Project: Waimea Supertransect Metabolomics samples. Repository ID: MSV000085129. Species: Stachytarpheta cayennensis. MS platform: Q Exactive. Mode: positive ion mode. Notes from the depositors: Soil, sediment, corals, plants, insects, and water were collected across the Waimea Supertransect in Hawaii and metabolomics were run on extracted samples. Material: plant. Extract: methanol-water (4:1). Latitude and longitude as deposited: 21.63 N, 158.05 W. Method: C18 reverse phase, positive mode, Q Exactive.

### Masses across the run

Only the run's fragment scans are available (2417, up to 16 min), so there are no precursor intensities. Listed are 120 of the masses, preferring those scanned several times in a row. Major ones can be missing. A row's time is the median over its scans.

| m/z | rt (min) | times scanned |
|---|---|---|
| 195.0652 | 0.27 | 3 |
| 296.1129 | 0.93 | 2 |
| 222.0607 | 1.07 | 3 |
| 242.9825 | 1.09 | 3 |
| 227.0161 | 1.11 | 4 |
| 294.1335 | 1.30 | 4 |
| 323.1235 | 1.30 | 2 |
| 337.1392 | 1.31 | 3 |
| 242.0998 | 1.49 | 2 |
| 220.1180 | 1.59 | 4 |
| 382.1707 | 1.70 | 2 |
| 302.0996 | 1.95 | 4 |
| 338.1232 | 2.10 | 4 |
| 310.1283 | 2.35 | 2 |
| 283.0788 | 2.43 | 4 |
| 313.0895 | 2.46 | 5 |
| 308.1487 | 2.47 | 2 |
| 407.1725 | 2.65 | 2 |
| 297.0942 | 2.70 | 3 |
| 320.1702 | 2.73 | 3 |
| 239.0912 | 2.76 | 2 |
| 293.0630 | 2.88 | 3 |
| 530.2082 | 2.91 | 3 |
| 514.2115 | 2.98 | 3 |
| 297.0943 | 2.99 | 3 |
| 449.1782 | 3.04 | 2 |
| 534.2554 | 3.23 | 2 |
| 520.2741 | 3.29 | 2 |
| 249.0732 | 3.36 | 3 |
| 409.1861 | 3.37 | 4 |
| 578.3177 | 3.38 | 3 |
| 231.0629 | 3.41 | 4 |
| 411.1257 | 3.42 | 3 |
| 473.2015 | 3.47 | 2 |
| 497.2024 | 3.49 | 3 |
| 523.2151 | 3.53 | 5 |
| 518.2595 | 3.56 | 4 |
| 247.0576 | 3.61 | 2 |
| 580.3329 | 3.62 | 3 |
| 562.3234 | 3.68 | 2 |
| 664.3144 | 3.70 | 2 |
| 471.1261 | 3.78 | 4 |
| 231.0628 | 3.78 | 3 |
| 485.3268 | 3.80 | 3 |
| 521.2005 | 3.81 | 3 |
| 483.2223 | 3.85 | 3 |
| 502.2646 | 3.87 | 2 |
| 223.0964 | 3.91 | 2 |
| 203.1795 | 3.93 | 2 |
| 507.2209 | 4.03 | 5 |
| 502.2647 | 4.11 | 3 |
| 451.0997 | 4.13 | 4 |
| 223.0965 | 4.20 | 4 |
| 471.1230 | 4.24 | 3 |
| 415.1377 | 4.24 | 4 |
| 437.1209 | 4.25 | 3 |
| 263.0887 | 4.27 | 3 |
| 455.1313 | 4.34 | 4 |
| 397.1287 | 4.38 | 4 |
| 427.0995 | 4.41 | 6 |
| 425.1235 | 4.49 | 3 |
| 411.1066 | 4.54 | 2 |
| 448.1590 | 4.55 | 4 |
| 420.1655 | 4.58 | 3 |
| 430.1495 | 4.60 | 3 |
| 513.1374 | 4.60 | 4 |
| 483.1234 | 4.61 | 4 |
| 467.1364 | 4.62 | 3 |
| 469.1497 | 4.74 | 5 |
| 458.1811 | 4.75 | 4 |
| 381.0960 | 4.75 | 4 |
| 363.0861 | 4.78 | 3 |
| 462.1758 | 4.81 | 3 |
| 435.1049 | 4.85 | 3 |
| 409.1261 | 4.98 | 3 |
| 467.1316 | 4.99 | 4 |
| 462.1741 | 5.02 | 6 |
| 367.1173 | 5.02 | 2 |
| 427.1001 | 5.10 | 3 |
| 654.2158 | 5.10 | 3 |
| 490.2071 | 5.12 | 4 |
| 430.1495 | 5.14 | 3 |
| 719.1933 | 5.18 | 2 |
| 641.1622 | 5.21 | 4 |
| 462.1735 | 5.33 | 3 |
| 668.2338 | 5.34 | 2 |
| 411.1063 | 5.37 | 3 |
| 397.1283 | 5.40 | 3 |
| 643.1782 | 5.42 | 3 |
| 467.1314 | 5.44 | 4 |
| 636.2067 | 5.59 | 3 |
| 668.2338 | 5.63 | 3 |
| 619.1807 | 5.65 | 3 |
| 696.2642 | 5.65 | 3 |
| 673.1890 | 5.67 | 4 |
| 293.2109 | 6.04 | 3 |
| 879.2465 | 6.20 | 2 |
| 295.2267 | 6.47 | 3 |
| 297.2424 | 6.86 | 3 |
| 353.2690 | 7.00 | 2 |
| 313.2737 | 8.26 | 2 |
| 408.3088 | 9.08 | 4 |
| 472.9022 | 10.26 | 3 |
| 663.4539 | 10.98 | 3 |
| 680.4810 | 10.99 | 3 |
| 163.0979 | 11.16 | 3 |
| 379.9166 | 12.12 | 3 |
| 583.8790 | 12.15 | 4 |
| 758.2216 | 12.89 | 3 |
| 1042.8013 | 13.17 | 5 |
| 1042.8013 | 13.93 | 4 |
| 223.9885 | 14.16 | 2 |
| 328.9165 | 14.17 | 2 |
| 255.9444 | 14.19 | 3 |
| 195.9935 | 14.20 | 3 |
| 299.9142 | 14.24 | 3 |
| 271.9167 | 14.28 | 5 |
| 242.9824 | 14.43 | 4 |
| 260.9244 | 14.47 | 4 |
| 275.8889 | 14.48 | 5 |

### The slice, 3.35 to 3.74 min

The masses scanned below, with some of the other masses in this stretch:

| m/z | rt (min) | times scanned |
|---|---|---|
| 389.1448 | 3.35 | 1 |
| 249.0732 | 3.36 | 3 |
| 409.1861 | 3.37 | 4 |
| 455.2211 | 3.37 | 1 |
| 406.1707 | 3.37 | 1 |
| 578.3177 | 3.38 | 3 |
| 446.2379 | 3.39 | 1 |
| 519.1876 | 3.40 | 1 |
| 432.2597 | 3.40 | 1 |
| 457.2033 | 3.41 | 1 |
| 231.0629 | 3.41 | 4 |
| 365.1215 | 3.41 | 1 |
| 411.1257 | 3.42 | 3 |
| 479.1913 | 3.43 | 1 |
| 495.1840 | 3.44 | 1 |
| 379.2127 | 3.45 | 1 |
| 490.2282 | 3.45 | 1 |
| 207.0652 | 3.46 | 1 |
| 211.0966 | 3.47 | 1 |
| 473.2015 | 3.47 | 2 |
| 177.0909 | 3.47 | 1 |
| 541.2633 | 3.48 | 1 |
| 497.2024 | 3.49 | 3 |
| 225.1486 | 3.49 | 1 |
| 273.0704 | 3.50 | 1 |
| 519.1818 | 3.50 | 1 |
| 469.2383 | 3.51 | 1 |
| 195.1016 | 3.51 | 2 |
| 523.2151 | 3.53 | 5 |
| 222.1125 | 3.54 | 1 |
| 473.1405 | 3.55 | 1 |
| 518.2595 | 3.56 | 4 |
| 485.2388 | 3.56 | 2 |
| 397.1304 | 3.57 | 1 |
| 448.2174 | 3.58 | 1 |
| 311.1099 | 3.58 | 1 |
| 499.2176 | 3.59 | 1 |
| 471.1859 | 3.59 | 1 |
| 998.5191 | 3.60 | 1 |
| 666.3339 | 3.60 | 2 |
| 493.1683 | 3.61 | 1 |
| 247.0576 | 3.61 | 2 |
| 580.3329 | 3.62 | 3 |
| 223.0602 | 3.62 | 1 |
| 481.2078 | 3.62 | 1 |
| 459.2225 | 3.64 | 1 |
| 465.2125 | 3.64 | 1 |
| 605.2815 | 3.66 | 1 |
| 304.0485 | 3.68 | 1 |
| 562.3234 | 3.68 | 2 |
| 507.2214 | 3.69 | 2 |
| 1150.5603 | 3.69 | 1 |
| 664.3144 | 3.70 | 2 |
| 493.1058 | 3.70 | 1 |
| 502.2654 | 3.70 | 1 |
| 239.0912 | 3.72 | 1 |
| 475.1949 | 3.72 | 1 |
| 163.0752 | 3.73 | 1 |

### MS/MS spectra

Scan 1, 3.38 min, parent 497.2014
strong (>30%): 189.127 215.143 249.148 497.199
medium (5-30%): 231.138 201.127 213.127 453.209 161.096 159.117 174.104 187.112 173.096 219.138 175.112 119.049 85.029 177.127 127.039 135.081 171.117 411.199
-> Ion formula C24H33O11+; adduct and structure open.
Peaks:
- 497.199 C24H33O11+ precursor
- 249.148 C15H21O3+
- 231.138 C15H19O2+
- 219.138 C14H19O2+
- 215.143 C15H19O+
- 213.127 C15H17O+
- 201.127 C14H17O+
- 189.127 C13H17O+
- 187.112 C13H15O+
- 177.127 C12H17O+
- 175.112 C12H15O+
- 174.104 C12H14O+•
- 173.096 C12H13O+
- 171.117 C13H15+
- 161.096 C11H13O+
- 159.117 C12H15+
- 135.081 C9H11O+
- 127.039 C6H7O3+
- 119.049 C8H7O+
- 85.029 C4H5O2+

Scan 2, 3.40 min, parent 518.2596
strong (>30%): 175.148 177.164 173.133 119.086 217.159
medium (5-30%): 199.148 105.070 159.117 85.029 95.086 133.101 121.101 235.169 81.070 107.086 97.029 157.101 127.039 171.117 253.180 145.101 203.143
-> Tentative composition C24H40NO11+.
Peaks:
- 253.180 C15H25O3+
- 235.169 C15H23O2+
- 217.159 C15H21O+
- 203.143 C14H19O+
- 199.148 C15H19+
- 177.164 C13H21+
- 175.148 C13H19+
- 173.133 C13H17+
- 171.117 C13H15+
- 159.117 C12H15+
- 157.101 C12H13+
- 145.101 C11H13+
- 133.101 C10H13+
- 127.039 C6H7O3+
- 121.101 C9H13+
- 119.086 C9H11+
- 107.086 C8H11+
- 105.070 C8H9+
- 97.029 C5H5O2+
- 95.086 C7H11+
- 85.029 C4H5O2+
- 81.070 C6H9+

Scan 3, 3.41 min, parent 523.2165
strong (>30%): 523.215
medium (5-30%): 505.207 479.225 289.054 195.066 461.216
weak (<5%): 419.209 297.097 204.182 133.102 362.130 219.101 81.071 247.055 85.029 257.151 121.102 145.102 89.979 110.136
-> Ion C24H36NaO11+, likely [M+Na]+ of C24H36O11; structure open.
Peaks:
- 523.215 C24H36NaO11+ precursor
- 505.207 C24H34NaO10+ loss of H2O
- 479.225 C23H36NaO9+ loss of CO2
- 461.216 C23H34NaO8+ loss of CH2O3
- 419.209 C23H31O7+
- 297.097 C14H17O7+
- 289.054 C9H14NaO9+
- 257.151 C15H22NaO2+
- 219.101 C13H15O3+
- 195.066 C10H11O4+
- 145.102 C11H13+
- 133.102 C10H13+
- 121.102 C9H13+
- 85.029 C4H5O2+
- 81.071 C6H9+

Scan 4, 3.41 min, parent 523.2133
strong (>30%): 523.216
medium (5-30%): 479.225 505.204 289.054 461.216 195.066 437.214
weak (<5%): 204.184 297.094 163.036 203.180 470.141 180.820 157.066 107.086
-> Ion C24H36NaO11+, likely [M+Na]+ of C24H36O11; structure open.
Peaks:
- 523.216 C24H36NaO11+ precursor
- 505.204 C24H34NaO10+ loss of H2O
- 479.225 C23H36NaO9+ loss of CO2
- 461.216 C23H34NaO8+ loss of CH2O3
- 437.214 C21H34NaO8+ loss of C3H2O3
- 297.094 C12H18NaO7+
- 289.054 C9H14NaO9+
- 203.180 C15H23+
- 195.066 C10H11O4+
- 163.036 C7H8NaO3+
- 157.066 C11H9O+
- 107.086 C8H11+

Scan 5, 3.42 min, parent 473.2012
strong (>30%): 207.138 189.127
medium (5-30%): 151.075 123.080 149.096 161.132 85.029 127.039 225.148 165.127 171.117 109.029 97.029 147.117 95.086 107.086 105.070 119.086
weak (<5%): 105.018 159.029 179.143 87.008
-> Ion formula C22H33O11+; adduct and structure open.
Peaks:
- 225.148 C13H21O3+
- 207.138 C13H19O2+
- 189.127 C13H17O+
- 179.143 C12H19O+
- 171.117 C13H15+
- 165.127 C11H17O+
- 161.132 C12H17+
- 159.029 C6H7O5+
- 151.075 C9H11O2+
- 149.096 C10H13O+
- 147.117 C11H15+
- 127.039 C6H7O3+
- 123.080 C8H11O+
- 119.086 C9H11+
- 109.029 C6H5O2+
- 107.086 C8H11+
- 105.070 C8H9+
- 105.018 C3H5O4+
- 97.029 C5H5O2+
- 95.086 C7H11+
- 87.008 C3H3O3+
- 85.029 C4H5O2+

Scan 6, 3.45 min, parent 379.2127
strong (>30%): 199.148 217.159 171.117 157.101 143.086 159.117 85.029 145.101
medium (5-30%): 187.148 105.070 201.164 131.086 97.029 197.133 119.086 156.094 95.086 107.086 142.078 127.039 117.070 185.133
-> Ion formula C21H31O6+; adduct and structure open.
Peaks:
- 217.159 C15H21O+
- 201.164 C15H21+
- 199.148 C15H19+
- 197.133 C15H17+
- 187.148 C14H19+
- 185.133 C14H17+
- 171.117 C13H15+
- 159.117 C12H15+
- 157.101 C12H13+
- 156.094 C12H12+•
- 145.101 C11H13+
- 143.086 C11H11+
- 131.086 C10H11+
- 127.039 C6H7O3+
- 119.086 C9H11+
- 117.070 C9H9+
- 107.086 C8H11+
- 105.070 C8H9+
- 97.029 C5H5O2+
- 95.086 C7H11+
- 85.029 C4H5O2+

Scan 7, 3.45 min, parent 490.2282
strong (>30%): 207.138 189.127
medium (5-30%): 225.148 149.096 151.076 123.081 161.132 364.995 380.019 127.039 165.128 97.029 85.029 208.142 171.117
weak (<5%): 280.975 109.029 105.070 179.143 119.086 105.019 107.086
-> Ion C22H36NO11+, likely [M+NH4]+ of C22H32O11; structure open.
Peaks:
- 225.148 C13H21O3+
- 207.138 C13H19O2+
- 189.127 C13H17O+
- 179.143 C12H19O+
- 171.117 C13H15+
- 165.128 C11H17O+
- 161.132 C12H17+
- 151.076 C9H11O2+
- 149.096 C10H13O+
- 127.039 C6H7O3+
- 123.081 C8H11O+
- 119.086 C9H11+
- 109.029 C6H5O2+
- 105.070 C8H9+
- 97.029 C5H5O2+
- 85.029 C4H5O2+

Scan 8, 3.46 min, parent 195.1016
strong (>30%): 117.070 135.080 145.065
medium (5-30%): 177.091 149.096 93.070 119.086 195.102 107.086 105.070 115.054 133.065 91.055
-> Ion formula C11H15O3+; adduct and structure open.
Peaks:
- 195.102 C11H15O3+ precursor
- 177.091 C11H13O2+ loss of H2O
- 149.096 C10H13O+ loss of CH2O2
- 145.065 C10H9O+
- 135.080 C9H11O+ loss of C2H4O2
- 133.065 C9H9O+ loss of C2H6O2
- 119.086 C9H11+ loss of C2H4O3
- 117.070 C9H9+ loss of C2H6O3
- 115.054 C9H7+
- 107.086 C8H11+ loss of C3H4O3
- 105.070 C8H9+ loss of C3H6O3
- 93.070 C7H9+
- 91.055 C7H7+

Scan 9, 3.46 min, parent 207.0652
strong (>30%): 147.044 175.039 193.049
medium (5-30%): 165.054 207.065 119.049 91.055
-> Ion formula C11H11O4+; adduct and structure open.
Peaks:
- 207.065 C11H11O4+ precursor
- 193.049 C10H9O4+ loss of CH2
- 175.039 C10H7O3+ loss of CH4O
- 165.054 C9H9O3+ loss of C2H2O
- 147.044 C9H7O2+ loss of C2H4O2
- 119.049 C8H7O+ loss of C3H4O3
- 91.055 C7H7+

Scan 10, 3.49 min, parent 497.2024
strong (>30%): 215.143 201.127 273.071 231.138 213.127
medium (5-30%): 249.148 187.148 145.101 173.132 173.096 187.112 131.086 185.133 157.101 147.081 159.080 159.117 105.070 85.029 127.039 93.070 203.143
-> Ion C24H33O11+, likely [M+H]+ of C24H32O11; structure open.
Peaks:
- 249.148 C15H21O3+
- 231.138 C15H19O2+
- 215.143 C15H19O+
- 213.127 C15H17O+
- 203.143 C14H19O+
- 201.127 C14H17O+
- 187.148 C14H19+
- 187.112 C13H15O+
- 185.133 C14H17+
- 173.132 C13H17+
- 173.096 C12H13O+
- 159.117 C12H15+
- 159.080 C11H11O+
- 157.101 C12H13+
- 147.081 C10H11O+
- 145.101 C11H13+
- 131.086 C10H11+
- 127.039 C6H7O3+
- 105.070 C8H9+
- 93.070 C7H9+
- 85.029 C4H5O2+

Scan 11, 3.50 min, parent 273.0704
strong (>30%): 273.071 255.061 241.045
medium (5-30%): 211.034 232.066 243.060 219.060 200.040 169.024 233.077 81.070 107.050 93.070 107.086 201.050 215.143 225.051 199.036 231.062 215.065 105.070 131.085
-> Losses from the precursor: H2O to 255.061, CH2O to 243.060, CH4O to 241.045. By mass alone: 107.086 C8H11+, 107.050 C7H7O+, 105.070 C8H9+, 93.070 C7H9+, 81.070 C6H9+.

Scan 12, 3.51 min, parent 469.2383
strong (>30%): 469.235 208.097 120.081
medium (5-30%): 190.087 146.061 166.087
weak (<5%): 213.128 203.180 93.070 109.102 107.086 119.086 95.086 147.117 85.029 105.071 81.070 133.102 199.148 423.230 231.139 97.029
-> By mass alone: 120.081 C8H10N+, 119.086 C9H11+, 109.102 C8H13+, 107.086 C8H11+, 95.086 C7H11+, 93.070 C7H9+. Formula candidates: C19H37N2O11+, score 0.24.

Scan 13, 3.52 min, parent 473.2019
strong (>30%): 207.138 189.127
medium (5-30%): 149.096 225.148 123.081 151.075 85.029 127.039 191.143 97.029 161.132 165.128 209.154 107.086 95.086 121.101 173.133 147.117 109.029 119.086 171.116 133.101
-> Comes out with scan 7, and the two masses fit one molecule, C22H32O11, as [M+NH4]+ there and [M+H]+ here. That would make the ion C22H33O11+.
Peaks:
- 225.148 C13H21O3+
- 209.154 C13H21O2+
- 207.138 C13H19O2+
- 191.143 C13H19O+
- 189.127 C13H17O+
- 173.133 C13H17+
- 171.116 C13H15+
- 165.128 C11H17O+
- 161.132 C12H17+
- 151.075 C9H11O2+
- 149.096 C10H13O+
- 147.117 C11H15+
- 133.101 C10H13+
- 127.039 C6H7O3+
- 123.081 C8H11O+
- 121.101 C9H13+
- 119.086 C9H11+
- 109.029 C6H5O2+
- 107.086 C8H11+
- 97.029 C5H5O2+
- 95.086 C7H11+
- 85.029 C4H5O2+

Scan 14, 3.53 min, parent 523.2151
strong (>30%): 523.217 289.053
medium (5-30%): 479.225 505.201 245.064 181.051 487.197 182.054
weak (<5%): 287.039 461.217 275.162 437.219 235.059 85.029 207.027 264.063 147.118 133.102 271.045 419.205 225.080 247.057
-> Ion C24H36NaO11+, likely [M+Na]+ of C24H36O11; structure open.
Peaks:
- 523.217 C24H36NaO11+ precursor
- 479.225 C23H36NaO9+ loss of CO2
- 461.217 C23H34NaO8+ loss of CH2O3
- 437.219 C23H33O8+ loss of CH3NaO3
- 419.205 C21H32NaO7+
- 289.053 C9H14NaO9+
- 287.039 C9H12NaO9+
- 275.162 C15H24NaO3+
- 271.045 C11H11O8+
- 245.064 C8H14NaO7+
- 235.059 C10H12NaO5+
- 207.027 C8H8NaO5+
- 181.051 C9H9O4+
- 133.102 C10H13+
- 85.029 C4H5O2+

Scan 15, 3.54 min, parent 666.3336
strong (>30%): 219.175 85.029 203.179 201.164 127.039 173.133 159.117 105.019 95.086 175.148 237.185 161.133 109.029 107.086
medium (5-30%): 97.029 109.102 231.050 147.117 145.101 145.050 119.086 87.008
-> Ion C30H52NO15+, likely [M+NH4]+ of C30H48O15; structure open.
Peaks:
- 237.185 C15H25O2+
- 231.050 C9H11O7+
- 219.175 C15H23O+
- 203.179 C15H23+
- 201.164 C15H21+
- 175.148 C13H19+
- 173.133 C13H17+
- 161.133 C12H17+
- 159.117 C12H15+
- 147.117 C11H15+
- 145.101 C11H13+
- 145.050 C6H9O4+
- 127.039 C6H7O3+
- 119.086 C9H11+
- 109.102 C8H13+
- 109.029 C6H5O2+
- 107.086 C8H11+
- 105.019 C3H5O4+
- 97.029 C5H5O2+
- 95.086 C7H11+
- 87.008 C3H3O3+
- 85.029 C4H5O2+

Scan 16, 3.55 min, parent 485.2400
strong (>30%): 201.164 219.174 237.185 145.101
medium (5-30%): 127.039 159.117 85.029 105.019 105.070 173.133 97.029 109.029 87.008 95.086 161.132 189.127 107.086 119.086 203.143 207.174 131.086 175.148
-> Ion C24H37O10+, likely [M+H]+ of C24H36O10; structure open.
Peaks:
- 237.185 C15H25O2+
- 219.174 C15H23O+
- 207.174 C14H23O+
- 203.143 C14H19O+
- 201.164 C15H21+
- 189.127 C13H17O+
- 175.148 C13H19+
- 173.133 C13H17+
- 161.132 C12H17+
- 159.117 C12H15+
- 145.101 C11H13+
- 131.086 C10H11+
- 127.039 C6H7O3+
- 119.086 C9H11+
- 109.029 C6H5O2+
- 107.086 C8H11+
- 105.070 C8H9+
- 105.019 C3H5O4+
- 97.029 C5H5O2+
- 95.086 C7H11+
- 87.008 C3H3O3+
- 85.029 C4H5O2+

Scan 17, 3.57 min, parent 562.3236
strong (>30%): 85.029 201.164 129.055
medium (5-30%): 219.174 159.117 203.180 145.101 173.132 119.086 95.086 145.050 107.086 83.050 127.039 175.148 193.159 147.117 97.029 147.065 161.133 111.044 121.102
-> Ion C27H48NO11+, likely [M+NH4]+ of C27H44O11; structure open.
Peaks:
- 219.174 C15H23O+
- 203.180 C15H23+
- 201.164 C15H21+
- 193.159 C13H21O+
- 175.148 C13H19+
- 173.132 C13H17+
- 161.133 C12H17+
- 159.117 C12H15+
- 147.117 C11H15+
- 147.065 C6H11O4+
- 145.101 C11H13+
- 145.050 C6H9O4+
- 129.055 C6H9O3+
- 127.039 C6H7O3+
- 121.102 C9H13+
- 119.086 C9H11+
- 111.044 C6H7O2+
- 107.086 C8H11+
- 97.029 C5H5O2+
- 95.086 C7H11+
- 85.029 C4H5O2+
- 83.050 C5H7O+

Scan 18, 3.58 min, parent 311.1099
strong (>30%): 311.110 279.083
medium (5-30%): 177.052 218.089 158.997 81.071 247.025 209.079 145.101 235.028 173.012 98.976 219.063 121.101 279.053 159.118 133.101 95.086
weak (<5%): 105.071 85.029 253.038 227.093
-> Ion formula C13H20NaO7+; adduct and structure open. This scan alone may not settle the call.

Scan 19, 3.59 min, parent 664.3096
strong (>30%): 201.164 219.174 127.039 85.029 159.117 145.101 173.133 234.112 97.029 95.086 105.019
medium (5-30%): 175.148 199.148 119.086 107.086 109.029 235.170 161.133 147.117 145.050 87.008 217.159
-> By mass alone: 173.133 C13H17+, 161.133 C12H17+, 159.117 C12H15+, 147.117 C11H15+, 145.101 C11H13+, 145.050 C6H9O4+, 127.039 C6H7O3+, 119.086 C9H11+, 109.029 C6H5O2+, 107.086 C8H11+, 105.019 C3H5O4+, 97.029 C5H5O2+, 95.086 C7H11+, 87.008 C3H3O3+, 85.029 C4H5O2+.

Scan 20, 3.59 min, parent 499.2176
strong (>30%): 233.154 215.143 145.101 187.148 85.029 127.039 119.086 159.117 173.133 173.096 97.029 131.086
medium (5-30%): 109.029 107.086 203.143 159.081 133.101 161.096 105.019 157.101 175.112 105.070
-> Ion formula C24H35O11+; adduct and structure open. Class: Prenol lipids.
Peaks:
- 233.154 C15H21O2+
- 215.143 C15H19O+
- 203.143 C14H19O+
- 187.148 C14H19+
- 175.112 C12H15O+
- 173.133 C13H17+
- 173.096 C12H13O+
- 161.096 C11H13O+
- 159.117 C12H15+
- 159.081 C11H11O+
- 157.101 C12H13+
- 145.101 C11H13+
- 133.101 C10H13+
- 131.086 C10H11+
- 127.039 C6H7O3+
- 119.086 C9H11+
- 109.029 C6H5O2+
- 107.086 C8H11+
- 105.070 C8H9+
- 105.019 C3H5O4+
- 97.029 C5H5O2+
- 85.029 C4H5O2+

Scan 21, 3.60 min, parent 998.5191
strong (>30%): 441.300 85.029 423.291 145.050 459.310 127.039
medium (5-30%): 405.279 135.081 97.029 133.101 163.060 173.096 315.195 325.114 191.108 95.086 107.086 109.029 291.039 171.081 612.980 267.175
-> By mass alone: 173.096 C12H13O+, 145.050 C6H9O4+, 135.081 C9H11O+, 133.101 C10H13+, 127.039 C6H7O3+, 109.029 C6H5O2+, 107.086 C8H11+, 97.029 C5H5O2+, 95.086 C7H11+, 85.029 C4H5O2+.

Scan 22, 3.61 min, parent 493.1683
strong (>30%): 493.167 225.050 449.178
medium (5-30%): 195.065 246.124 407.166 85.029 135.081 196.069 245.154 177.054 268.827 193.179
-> Ion formula C22H30NaO11+; adduct and structure open. Another ion of the same compound would help confirm this.
Peaks:
- 493.167 C22H30NaO11+ precursor
- 449.178 C21H30NaO9+ loss of CO2
- 246.124 C13H19NaO3+•
- 245.154 C16H21O2+
- 195.065 C10H11O4+
- 177.054 C10H9O3+
- 135.081 C9H11O+
- 85.029 C4H5O2+

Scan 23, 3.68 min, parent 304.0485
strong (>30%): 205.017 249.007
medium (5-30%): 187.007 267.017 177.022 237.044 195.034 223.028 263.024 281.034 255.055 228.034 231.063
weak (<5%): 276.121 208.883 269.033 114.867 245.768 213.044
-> Formula candidates: C11H14NO7S+, score 0.44; C14H11ClN3O3+, score 0.20.

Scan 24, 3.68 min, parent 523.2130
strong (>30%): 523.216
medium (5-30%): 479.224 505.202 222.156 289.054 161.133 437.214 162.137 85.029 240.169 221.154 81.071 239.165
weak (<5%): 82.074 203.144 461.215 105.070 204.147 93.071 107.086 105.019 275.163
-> Tentative composition C24H36NaO11+. This scan alone may not settle the call.

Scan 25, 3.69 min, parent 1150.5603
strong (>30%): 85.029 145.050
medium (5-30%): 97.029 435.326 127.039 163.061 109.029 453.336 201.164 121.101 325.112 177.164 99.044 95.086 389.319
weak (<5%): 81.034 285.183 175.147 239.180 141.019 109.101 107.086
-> Ion C54H88NO25+, likely [M+NH4]+ of C54H84O25; structure open.
Peaks:
- 453.336 C30H45O3+
- 435.326 C30H43O2+
- 239.180 C18H23+
- 201.164 C15H21+
- 177.164 C13H21+
- 163.061 C6H11O5+
- 145.050 C6H9O4+
- 127.039 C6H7O3+
- 121.101 C9H13+
- 109.029 C6H5O2+
- 99.044 C5H7O2+
- 97.029 C5H5O2+
- 95.086 C7H11+
- 85.029 C4H5O2+
- 81.034 C5H5O+

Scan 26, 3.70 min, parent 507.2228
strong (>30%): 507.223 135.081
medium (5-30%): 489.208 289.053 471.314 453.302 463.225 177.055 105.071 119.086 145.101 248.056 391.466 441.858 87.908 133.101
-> Tentative composition C26H35O10+.

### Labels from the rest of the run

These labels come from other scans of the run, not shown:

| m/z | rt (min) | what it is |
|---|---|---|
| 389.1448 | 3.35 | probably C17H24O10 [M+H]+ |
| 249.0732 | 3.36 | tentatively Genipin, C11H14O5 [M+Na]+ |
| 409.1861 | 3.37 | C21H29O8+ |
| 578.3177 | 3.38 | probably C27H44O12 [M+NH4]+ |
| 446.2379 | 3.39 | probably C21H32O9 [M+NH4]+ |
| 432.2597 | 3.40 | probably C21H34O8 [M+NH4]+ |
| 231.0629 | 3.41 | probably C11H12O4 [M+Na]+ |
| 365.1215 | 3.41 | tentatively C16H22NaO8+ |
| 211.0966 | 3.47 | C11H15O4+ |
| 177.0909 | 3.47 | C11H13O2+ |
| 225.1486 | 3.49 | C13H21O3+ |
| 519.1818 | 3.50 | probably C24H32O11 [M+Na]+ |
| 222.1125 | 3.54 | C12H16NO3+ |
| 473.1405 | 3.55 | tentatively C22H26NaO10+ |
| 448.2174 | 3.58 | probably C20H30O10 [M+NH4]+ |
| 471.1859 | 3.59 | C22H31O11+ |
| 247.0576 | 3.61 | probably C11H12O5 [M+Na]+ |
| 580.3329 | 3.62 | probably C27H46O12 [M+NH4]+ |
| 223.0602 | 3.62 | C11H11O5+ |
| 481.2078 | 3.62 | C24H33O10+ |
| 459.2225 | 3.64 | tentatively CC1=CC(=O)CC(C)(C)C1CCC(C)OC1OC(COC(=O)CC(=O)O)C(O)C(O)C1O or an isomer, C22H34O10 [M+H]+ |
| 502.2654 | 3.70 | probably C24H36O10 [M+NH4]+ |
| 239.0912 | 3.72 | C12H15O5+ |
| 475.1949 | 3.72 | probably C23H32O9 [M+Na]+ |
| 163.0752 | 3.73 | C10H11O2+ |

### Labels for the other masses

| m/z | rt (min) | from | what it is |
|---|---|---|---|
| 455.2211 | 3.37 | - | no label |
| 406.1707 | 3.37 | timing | probably [M+NH4]+ of the molecule that gives 389.1448 (C17H24O10) |
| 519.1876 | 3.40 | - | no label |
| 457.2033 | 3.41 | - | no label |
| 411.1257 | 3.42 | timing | probably [M+Na]+ of the molecule that gives 389.1448 (C17H24O10) |
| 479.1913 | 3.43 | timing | probably [M+H-H2O]+ of the molecule that gives 497.2024 (C24H32O11) |
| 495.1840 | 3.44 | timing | probably [M+Na]+ of the molecule that gives 473.2015 (C22H32O11) |
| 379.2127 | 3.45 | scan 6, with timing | probably [M+H-2H2O]+ of the molecule that gives 432.2597 (C21H34O8) |
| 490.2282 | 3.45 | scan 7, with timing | probably [M+NH4]+ of the molecule that gives 473.2015 (C22H32O11) |
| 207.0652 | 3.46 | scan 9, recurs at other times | C11H11O4+ (perhaps background, or a peak's tail) |
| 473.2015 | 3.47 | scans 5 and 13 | probably C22H32O11 [M+H]+ |
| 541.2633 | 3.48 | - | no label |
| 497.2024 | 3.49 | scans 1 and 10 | probably C24H32O11 [M+H]+ |
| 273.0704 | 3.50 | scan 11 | no label |
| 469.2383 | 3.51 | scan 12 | no label |
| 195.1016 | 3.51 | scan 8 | C11H15O3+ |
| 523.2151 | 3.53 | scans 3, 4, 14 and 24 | probably C24H36O11 [M+Na]+ |
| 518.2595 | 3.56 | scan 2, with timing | probably [M+NH4]+ of the molecule that gives 523.2151 (C24H36O11) |
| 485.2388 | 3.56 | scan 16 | probably C24H36O10 [M+H]+ |
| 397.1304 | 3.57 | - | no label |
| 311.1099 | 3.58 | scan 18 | probably C13H20NaO7+ |
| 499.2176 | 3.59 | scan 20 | C24H35O11+ |
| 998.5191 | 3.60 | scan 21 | no label |
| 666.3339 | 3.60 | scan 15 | probably C30H48O15 [M+NH4]+ |
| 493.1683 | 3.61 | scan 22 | probably C22H30NaO11+ |
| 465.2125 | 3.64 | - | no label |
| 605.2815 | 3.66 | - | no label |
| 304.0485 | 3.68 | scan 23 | no label |
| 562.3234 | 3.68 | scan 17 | probably C27H44O11 [M+NH4]+ |
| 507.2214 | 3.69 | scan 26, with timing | tentatively C26H35O10+, though it may just be [M+Na]+ of the molecule that gives 502.2654 (C24H36O10) |
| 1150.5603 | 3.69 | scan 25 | probably C54H84O25 [M+NH4]+ |
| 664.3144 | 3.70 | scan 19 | no label |
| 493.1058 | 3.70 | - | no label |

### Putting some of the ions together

- At 3.35 min, 3 masses probably come from one molecule, C17H24O10: 389.1448 [M+H]+, 411.1257 [M+Na]+ and 406.1707 [M+NH4]+.
- At 3.40 min, 2 masses probably come from one molecule, C21H34O8: 432.2597 [M+NH4]+ and 379.2127 [M+H-2H2O]+.
- At 3.47 min, 3 masses probably come from one molecule, C22H32O11: 473.2015 [M+H]+, 495.1840 [M+Na]+ and 490.2282 [M+NH4]+.
- At 3.49 min, 2 masses probably come from one molecule, C24H32O11: 497.2024 [M+H]+ and 479.1913 [M+H-H2O]+.
- At 3.53 min, 2 masses probably come from one molecule, C24H36O11: 523.2151 [M+Na]+ and 518.2595 [M+NH4]+.